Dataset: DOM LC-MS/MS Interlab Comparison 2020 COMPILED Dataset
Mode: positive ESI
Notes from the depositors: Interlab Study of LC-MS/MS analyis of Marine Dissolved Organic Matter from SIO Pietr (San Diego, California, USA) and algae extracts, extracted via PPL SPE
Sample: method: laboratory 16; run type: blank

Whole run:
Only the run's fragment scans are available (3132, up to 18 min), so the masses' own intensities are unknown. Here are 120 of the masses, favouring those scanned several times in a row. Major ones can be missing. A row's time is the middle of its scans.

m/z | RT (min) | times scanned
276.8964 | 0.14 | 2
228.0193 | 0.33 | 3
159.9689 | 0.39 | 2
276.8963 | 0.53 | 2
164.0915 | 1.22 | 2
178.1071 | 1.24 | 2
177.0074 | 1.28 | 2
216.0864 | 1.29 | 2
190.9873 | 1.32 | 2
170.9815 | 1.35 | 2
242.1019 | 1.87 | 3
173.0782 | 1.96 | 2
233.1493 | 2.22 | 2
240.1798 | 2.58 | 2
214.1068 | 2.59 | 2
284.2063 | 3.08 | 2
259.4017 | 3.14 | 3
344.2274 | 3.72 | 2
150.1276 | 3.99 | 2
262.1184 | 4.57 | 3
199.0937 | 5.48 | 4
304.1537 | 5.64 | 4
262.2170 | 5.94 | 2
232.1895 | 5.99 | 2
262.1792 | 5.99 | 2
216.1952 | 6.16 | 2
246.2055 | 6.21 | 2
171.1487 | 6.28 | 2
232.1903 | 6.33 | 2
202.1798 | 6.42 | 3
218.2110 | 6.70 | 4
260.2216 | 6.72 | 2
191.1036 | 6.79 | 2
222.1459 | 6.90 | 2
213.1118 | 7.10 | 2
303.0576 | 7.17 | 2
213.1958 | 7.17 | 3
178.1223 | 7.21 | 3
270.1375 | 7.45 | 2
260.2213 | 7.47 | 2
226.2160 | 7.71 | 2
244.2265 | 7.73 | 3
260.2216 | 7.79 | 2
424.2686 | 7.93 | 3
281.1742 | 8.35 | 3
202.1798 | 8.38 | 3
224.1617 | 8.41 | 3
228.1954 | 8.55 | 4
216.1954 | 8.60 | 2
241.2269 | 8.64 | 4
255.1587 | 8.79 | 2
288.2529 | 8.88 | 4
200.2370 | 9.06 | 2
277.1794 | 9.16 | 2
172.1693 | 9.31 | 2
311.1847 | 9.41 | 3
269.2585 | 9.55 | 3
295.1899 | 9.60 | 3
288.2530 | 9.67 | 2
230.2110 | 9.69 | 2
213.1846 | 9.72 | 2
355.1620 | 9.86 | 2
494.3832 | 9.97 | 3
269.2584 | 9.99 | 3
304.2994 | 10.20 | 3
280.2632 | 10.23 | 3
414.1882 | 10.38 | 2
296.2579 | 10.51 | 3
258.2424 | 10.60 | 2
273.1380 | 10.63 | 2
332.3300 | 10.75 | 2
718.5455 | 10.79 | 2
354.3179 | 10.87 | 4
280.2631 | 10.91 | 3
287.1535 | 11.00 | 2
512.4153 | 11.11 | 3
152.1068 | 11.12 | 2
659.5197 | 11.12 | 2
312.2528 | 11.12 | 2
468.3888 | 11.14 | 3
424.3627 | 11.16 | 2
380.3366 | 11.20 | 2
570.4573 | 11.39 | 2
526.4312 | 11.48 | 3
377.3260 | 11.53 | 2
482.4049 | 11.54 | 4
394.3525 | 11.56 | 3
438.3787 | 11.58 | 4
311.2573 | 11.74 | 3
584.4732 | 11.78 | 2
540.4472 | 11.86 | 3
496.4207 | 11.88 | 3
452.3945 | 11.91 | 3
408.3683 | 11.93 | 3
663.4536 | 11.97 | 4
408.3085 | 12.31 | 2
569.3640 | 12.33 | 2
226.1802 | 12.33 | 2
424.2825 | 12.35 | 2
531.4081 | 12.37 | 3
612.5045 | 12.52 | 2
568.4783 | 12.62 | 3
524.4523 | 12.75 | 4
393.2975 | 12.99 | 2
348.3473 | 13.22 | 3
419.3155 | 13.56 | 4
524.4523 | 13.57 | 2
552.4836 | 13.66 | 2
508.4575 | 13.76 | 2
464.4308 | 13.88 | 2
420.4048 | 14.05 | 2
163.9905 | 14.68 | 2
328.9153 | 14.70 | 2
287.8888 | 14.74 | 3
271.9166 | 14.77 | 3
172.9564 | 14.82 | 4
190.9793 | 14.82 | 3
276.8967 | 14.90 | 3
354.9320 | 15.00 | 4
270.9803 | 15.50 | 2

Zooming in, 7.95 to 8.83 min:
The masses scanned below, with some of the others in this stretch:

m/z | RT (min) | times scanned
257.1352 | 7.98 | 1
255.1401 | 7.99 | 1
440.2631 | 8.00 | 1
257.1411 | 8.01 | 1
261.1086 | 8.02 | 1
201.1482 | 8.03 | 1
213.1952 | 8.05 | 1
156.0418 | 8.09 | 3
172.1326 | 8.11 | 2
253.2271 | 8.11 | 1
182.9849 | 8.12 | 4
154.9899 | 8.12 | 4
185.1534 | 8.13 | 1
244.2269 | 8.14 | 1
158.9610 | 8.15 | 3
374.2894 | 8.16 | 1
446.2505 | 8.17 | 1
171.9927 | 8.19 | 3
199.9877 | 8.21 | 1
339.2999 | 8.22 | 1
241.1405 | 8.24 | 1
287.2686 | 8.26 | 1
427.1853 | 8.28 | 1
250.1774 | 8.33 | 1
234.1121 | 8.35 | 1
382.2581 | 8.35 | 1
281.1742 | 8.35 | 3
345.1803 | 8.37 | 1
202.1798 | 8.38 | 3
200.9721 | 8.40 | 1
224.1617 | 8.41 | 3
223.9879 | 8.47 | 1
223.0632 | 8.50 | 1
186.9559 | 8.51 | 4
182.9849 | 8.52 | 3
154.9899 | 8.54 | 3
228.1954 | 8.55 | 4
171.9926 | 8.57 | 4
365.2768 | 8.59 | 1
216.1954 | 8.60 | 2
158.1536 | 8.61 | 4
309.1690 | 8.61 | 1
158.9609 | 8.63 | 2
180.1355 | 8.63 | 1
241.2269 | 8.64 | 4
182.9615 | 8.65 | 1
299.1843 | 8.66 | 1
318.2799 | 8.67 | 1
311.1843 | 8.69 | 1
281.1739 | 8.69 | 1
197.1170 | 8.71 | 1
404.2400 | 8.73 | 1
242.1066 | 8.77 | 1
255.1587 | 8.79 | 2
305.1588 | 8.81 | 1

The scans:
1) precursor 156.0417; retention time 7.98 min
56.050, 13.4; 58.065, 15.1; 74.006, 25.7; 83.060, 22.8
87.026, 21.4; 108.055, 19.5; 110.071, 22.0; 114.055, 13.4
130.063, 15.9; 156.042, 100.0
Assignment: Ion formula probably C3H11NO4P+. This spectrum alone may not be enough to confirm it. Some main peaks are unassigned, so the spectrum may be mixed.

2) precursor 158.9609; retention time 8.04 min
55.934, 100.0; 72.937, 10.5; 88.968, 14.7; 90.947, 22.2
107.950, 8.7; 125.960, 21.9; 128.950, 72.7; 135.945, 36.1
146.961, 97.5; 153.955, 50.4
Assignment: Reads as inorganic or metal-containing ion. Confidence 0.80.

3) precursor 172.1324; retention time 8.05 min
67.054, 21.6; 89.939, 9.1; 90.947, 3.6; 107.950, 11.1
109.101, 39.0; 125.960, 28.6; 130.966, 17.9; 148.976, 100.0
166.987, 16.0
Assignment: Ion C9H18NO2+, likely [M+NH4]+ of C9H14O2; structure open. Some main peaks are unassigned, so the spectrum may be mixed.

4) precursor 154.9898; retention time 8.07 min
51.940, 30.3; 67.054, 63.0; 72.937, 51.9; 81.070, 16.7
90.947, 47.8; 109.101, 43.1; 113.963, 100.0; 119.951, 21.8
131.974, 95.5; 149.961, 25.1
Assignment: Probably not a sample metabolite as such: iron adduct ion, FeC4H7N2O+. Confidence 0.95.

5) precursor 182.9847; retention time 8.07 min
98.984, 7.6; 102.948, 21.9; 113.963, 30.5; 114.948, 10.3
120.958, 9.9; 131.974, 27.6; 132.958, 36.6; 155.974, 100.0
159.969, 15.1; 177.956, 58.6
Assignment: Reads as inorganic or metal-containing ion. Confidence 0.80.

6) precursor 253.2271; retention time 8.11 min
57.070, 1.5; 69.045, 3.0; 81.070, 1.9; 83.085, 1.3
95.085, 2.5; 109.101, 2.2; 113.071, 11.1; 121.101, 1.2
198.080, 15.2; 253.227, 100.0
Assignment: Ion formula probably C15H29N2O+. Confidence 0.61.
Peak assignments:
  253.227 = C15H29N2O+ (precursor)
  121.101 = C9H13+
  113.071 = C5H9N2O+
  109.101 = C8H13+
  95.085 = C7H11+
  83.085 = C6H11+
  81.070 = C6H9+
  69.045 = C3H5N2+
  57.070 = C4H9+
Chance of each structure:
  35% 2-(3-decylimidazol-3-ium-1-yl)ethanol, CCCCCCCCCC[n+]1ccn(CCO)c1 as [M]+
  17% 2-[2-[(E)-dec-6-enyl]-1,2-dihydroimidazol-3-yl]ethanol, CCCC=CCCCCCC1NC=CN1CCO as [M+H]+
  48% other

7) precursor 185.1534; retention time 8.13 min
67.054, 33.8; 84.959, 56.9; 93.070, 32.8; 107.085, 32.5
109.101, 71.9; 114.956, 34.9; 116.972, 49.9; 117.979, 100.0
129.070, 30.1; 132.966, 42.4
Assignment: Ion C11H21O2+, likely [M+H]+ of C11H20O2; structure open. Some main peaks are unassigned, so the spectrum may be mixed.

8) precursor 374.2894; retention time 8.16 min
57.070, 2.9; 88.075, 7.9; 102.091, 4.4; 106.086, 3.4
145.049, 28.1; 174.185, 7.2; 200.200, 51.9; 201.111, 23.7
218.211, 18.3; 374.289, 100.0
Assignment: Ion formula probably C20H40NO5+. Confidence 0.58.
Peak assignments:
  374.289 = C20H40NO5+ (precursor)
  218.211 = C12H28NO2+
  201.111 = C10H17O4+
  200.200 = C12H26NO+
  174.185 = C10H24NO+
  145.049 = C6H9O4+
  106.086 = C4H12NO2+
  102.091 = C5H12NO+
  88.075 = C4H10NO+
  57.070 = C4H9+

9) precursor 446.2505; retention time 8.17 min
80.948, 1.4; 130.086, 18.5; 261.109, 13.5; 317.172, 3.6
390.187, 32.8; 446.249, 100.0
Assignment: Ion formula C23H37NNaO6+; adduct and structure open. This ion alone may not settle the call. Confidence 0.96.
Peak assignments:
  446.249 = C23H37NNaO6+ (precursor)
  390.187 = C19H29NNaO6+
  317.172 = C17H26NaO4+
  261.109 = C13H18NaO4+
  130.086 = C6H12NO2+

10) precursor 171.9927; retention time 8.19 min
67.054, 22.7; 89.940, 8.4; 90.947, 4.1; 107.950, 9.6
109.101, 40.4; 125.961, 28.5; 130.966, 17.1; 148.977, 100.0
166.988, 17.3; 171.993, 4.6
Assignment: Reads as inorganic or metal-containing ion. Confidence 0.80.

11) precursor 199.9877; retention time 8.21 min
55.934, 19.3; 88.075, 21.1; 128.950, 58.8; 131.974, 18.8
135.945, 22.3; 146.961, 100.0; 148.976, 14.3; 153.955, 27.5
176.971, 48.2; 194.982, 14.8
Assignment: Reads as inorganic or metal-containing ion. Confidence 0.80.

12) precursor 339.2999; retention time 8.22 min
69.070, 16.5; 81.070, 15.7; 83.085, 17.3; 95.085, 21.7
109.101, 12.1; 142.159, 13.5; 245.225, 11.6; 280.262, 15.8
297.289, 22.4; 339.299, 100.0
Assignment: Ion formula C20H39N2O2+; adduct and structure open. Confidence 0.98.
Peak assignments:
  339.299 = C20H39N2O2+ (precursor)
  297.289 = C18H37N2O+
  280.262 = C18H34NO+
  245.225 = C18H29+
  142.159 = C9H20N+
  109.101 = C8H13+
  95.085 = C7H11+
  83.085 = C6H11+
  81.070 = C6H9+
  69.070 = C5H9+

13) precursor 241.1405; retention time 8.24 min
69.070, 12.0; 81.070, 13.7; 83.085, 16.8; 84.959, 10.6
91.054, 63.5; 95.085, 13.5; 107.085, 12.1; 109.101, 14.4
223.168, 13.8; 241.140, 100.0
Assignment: Formula candidates: C11H22NaO4+ 0.11. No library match.

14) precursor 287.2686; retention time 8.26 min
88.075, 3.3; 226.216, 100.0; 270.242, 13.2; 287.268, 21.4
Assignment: Ion C16H35N2O2+, likely [M+H]+ of C16H34N2O2; structure open. Confidence 0.99.
Peak assignments:
  287.268 = C16H35N2O2+ (precursor)
  270.242 = C16H32NO2+
  226.216 = C14H28NO+
Chance of each structure for C16H34N2O2 [M+H]+:
  23% N-[2-(2-hydroxyethylamino)ethyl]dodecanamide, CCCCCCCCCCCC(=O)NCCNCCO
  77% other

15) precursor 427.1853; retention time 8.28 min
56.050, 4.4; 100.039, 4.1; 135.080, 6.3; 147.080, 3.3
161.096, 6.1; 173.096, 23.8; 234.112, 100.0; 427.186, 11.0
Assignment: [M+H]+ of C23H26N2O6; best candidate, uncertain: CC(C)(c1ccc(OCC2CNC(=O)O2)cc1)c1ccc(OCC2CNC(=O)O2)cc1. Confidence 0.56.
Peak assignments:
  427.186 = C23H27N2O6+ (precursor)
  234.112 = C13H16NO3+
  173.096 = C12H13O+
  161.096 = C11H13O+
  135.080 = C9H11O+
  100.039 = C4H6NO2+
  56.050 = C3H6N+
Chance of each structure for C23H26N2O6 [M+H]+:
  56% CC(C)(c1ccc(OCC2CNC(=O)O2)cc1)c1ccc(OCC2CNC(=O)O2)cc1
  44% other

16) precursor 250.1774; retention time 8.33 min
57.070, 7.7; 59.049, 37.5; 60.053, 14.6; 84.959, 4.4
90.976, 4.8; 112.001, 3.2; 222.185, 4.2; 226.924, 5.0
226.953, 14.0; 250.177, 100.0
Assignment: Ion formula C13H25NNaO2+; adduct and structure open. This ion alone may not settle the call.

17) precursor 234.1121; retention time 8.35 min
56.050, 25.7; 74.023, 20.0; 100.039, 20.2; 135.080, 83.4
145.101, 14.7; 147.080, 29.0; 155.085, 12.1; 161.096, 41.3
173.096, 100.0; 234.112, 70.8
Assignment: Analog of Metaxalone (Cc1cc(C)cc(OCC2CNC(=O)O2)c1); mass difference +12.0000, +C. Ion C13H16NO3+, neutral C13H15NO3. Treat the relationship as a lead only.
Peak assignments:
  234.112 = C13H16NO3+ (precursor)
  173.096 = C12H13O+
  161.096 = C11H13O+
  155.085 = C12H11+
  147.080 = C10H11O+
  145.101 = C11H13+
  135.080 = C9H11O+
  100.039 = C4H6NO2+
  74.023 = C2H4NO2+
  56.050 = C3H6N+

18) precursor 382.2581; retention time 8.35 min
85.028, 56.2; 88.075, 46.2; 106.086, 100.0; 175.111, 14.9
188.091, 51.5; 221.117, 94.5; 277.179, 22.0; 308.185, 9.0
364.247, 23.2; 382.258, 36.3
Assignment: Ion C21H36NO5+, likely [M+H]+ of C21H35NO5; structure open. Confidence 0.92.
Peak assignments:
  382.258 = C21H36NO5+ (precursor)
  364.247 = C21H34NO4+
  308.185 = C17H26NO4+
  277.179 = C17H25O3+
  221.117 = C13H17O3+
  188.091 = C8H14NO4+
  175.111 = C12H15O+
  106.086 = C4H12NO2+
  88.075 = C4H10NO+
  85.028 = C4H5O2+

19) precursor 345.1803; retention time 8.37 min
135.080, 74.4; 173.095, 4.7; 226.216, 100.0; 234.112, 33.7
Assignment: Ion formula probably C19H25N2O4+. Confidence 0.73.
Peak assignments:
  234.112 = C13H16NO3+
  173.095 = C12H13O+
  135.080 = C9H11O+

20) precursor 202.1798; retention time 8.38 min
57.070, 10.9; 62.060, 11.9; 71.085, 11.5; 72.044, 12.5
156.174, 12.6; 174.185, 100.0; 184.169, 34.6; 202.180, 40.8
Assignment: Ion C11H24NO2+, likely [M+H]+ of C11H23NO2; structure open. Confidence 0.99. Class: Carboxylic acids and derivatives.
Peak assignments:
  202.180 = C11H24NO2+ (precursor)
  184.169 = C11H22NO+
  174.185 = C10H24NO+
  156.174 = C10H22N+
  72.044 = C3H6NO+
  71.085 = C5H11+
  62.060 = C2H8NO+
  57.070 = C4H9+
Chance of each structure for C11H23NO2 [M+H]+:
  19% CCCCCCCCN(C=O)CCO (in silico)
  81% other

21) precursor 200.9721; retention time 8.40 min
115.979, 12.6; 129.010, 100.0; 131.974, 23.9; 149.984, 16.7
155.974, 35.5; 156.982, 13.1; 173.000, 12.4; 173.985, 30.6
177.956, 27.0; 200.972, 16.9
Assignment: Probably not a sample metabolite as such: iron adduct ion, FeC5H7NO4+. A better scan would help confirm this. Confidence 0.94.

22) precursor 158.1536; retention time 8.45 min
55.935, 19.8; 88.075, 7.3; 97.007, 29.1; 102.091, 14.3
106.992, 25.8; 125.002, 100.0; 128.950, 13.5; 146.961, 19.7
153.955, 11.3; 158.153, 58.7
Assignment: Ion formula probably C9H20NO+. Some main peaks are unassigned, so the spectrum may be mixed.

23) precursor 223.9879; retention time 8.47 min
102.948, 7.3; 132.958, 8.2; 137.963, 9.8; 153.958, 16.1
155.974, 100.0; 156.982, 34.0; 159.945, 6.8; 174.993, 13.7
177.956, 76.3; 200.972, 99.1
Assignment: Reads as inorganic or metal-containing ion. Confidence 0.80.

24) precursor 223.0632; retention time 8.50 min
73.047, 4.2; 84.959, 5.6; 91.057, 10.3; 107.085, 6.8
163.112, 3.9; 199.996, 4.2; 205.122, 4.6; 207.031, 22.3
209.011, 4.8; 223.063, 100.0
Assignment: Formula: undetermined. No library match.

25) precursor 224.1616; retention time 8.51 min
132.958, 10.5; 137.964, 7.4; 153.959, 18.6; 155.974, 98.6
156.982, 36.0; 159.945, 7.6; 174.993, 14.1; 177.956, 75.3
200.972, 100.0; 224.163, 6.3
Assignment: Comes out with scan 20, and together they fit one molecule, C11H23NO2, as [M+H]+ there and [M+Na]+ here. That would make the ion C11H23NNaO2+.

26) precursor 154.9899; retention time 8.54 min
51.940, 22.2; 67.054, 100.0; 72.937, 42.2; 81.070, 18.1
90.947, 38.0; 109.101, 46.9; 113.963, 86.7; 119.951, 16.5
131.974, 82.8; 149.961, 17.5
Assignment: Probably not a sample metabolite as such: iron adduct ion, FeC4H7N2O+. Confidence 0.96.

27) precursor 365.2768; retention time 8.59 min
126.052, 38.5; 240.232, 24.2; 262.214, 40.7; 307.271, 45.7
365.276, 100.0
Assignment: [M+Na]+ of C19H38N2O3: Lauramidopropyl betaine, CCCCCCCCCCCC(=O)NCCC[N+](C)(C)CC(=O)[O-], or an isomer much like it. Confidence 0.94. Class: Carboxylic acids and derivatives.
Peak assignments:
  365.276 = C19H38N2NaO3+ (precursor)
  307.271 = C17H36N2NaO+
  262.214 = C15H29NNaO+
  240.232 = C15H30NO+
  126.052 = C4H9NNaO2+

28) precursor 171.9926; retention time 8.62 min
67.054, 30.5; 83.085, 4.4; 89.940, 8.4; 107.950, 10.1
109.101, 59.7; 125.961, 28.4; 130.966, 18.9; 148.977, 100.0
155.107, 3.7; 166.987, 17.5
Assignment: Reads as inorganic or metal-containing ion. Confidence 0.80.

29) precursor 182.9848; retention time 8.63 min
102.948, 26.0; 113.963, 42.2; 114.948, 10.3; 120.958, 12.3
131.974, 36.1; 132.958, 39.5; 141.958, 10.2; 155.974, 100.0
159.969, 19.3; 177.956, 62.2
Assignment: Reads as inorganic or metal-containing ion. Confidence 0.80.

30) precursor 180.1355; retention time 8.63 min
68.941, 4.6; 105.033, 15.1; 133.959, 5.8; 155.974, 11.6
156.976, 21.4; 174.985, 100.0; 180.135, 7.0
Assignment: Ion formula C9H19NNaO+; adduct and structure open. This ion alone may not settle the call. Some main peaks are unassigned, so the spectrum may be mixed.

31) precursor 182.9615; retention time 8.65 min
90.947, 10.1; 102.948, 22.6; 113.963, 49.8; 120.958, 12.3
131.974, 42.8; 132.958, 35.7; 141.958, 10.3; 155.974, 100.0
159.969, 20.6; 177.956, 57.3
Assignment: Reads as inorganic or metal-containing ion. Confidence 0.80.

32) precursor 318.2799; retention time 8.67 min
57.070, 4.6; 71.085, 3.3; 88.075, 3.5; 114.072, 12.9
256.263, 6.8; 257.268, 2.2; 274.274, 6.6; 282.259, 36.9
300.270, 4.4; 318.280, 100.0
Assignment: Precursor loses H2O to 300.270, 2 H2O to 282.259. Formula: undetermined. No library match.

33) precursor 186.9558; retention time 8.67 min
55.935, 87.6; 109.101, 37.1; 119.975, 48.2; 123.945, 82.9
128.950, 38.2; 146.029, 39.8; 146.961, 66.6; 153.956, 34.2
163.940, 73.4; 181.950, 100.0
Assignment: Reads as inorganic or metal-containing ion. Confidence 0.80.

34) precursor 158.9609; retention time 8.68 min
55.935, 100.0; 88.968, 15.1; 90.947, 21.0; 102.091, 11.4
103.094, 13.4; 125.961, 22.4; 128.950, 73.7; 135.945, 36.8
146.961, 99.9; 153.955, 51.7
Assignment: Reads as inorganic or metal-containing ion. Confidence 0.80.

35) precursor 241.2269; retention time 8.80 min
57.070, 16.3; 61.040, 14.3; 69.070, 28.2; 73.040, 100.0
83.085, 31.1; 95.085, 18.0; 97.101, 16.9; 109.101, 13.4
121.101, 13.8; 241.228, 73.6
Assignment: Ion formula probably C14H29N2O+. Confidence 0.76.
Peak assignments:
  241.228 = C14H29N2O+ (precursor)
  121.101 = C9H13+
  109.101 = C8H13+
  97.101 = C7H13+
  95.085 = C7H11+
  83.085 = C6H11+
  73.040 = C2H5N2O+
  69.070 = C5H9+
  57.070 = C4H9+

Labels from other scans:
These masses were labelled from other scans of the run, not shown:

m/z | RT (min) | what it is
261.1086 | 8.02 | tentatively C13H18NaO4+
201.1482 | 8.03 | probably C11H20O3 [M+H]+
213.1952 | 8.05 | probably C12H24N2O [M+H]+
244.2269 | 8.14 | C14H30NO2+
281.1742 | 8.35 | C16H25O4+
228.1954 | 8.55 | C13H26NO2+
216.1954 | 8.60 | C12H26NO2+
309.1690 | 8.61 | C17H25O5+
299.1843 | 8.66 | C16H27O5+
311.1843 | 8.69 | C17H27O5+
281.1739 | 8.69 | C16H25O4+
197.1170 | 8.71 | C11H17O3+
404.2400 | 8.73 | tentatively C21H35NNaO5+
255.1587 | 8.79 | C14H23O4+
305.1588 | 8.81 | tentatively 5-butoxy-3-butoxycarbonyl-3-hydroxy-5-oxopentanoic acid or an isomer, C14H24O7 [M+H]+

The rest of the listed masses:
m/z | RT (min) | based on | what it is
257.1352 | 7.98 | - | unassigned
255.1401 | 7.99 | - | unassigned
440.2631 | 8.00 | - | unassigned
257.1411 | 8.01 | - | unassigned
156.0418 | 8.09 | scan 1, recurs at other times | tentatively C3H11NO4P+ (the spectrum may be mixed) (perhaps background, or a peak's tail)
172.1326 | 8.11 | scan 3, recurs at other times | probably C9H14O2 [M+NH4]+ (the spectrum may be mixed) (perhaps background, or a peak's tail)
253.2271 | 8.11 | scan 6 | tentatively C15H29N2O+
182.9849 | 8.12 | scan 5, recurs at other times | probably an inorganic or metal-containing ion (perhaps background, or a peak's tail)
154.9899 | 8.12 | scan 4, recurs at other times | probably an iron adduct ion (perhaps background, or a peak's tail)
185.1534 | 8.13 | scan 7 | probably C11H20O2 [M+H]+ (the spectrum may be mixed)
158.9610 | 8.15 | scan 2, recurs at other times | probably an inorganic or metal-containing ion (perhaps background, or a peak's tail)
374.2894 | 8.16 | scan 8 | tentatively C20H40NO5+
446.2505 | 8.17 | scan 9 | probably C23H37NNaO6+
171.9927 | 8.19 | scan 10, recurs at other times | probably an inorganic or metal-containing ion (perhaps background, or a peak's tail)
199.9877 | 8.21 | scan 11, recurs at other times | probably an inorganic or metal-containing ion (perhaps background, or a peak's tail)
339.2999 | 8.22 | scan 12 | C20H39N2O2+
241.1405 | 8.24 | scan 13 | unassigned
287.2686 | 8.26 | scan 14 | probably C16H34N2O2 [M+H]+
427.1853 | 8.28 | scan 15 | tentatively CC(C)(c1ccc(OCC2CNC(=O)O2)cc1)c1ccc(OCC2CNC(=O)O2)cc1, C23H26N2O6 [M+H]+, usually a lab contaminant
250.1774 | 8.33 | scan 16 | probably C13H25NNaO2+
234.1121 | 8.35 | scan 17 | C13H16NO3+
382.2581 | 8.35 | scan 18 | probably C21H35NO5 [M+H]+
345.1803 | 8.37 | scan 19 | tentatively C19H25N2O4+
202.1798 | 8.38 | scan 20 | probably C11H23NO2 [M+H]+
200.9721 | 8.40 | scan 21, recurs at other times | probably an iron adduct ion (perhaps background, or a peak's tail)
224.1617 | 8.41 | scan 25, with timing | probably [M+Na]+ of the molecule that gives 202.1798 (C11H23NO2)
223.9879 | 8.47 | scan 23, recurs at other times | probably an inorganic or metal-containing ion (perhaps background, or a peak's tail)
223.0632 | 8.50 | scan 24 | unassigned
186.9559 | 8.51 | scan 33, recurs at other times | probably an inorganic or metal-containing ion (perhaps background, or a peak's tail)
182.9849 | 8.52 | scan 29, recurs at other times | probably an inorganic or metal-containing ion (perhaps background, or a peak's tail)
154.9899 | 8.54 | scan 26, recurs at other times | probably an iron adduct ion (perhaps background, or a peak's tail)
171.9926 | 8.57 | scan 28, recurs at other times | probably an inorganic or metal-containing ion (perhaps background, or a peak's tail)
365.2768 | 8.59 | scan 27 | Lauramidopropyl betaine or an isomer, C19H38N2O3 [M+Na]+, usually a lab contaminant
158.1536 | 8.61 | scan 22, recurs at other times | tentatively C9H20NO+ (the spectrum may be mixed) (perhaps background, or a peak's tail)
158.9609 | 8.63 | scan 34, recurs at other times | probably an inorganic or metal-containing ion (perhaps background, or a peak's tail)
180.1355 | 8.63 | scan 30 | probably C9H19NNaO+ (the spectrum may be mixed)
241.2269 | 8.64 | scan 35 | tentatively C14H29N2O+
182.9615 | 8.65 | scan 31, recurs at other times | probably an inorganic or metal-containing ion (perhaps background, or a peak's tail)
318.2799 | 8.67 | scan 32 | unassigned
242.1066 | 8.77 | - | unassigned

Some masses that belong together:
- At 8.38 min, 2 masses probably come from one molecule, C11H23NO2: 202.1798 [M+H]+ and 224.1617 [M+Na]+.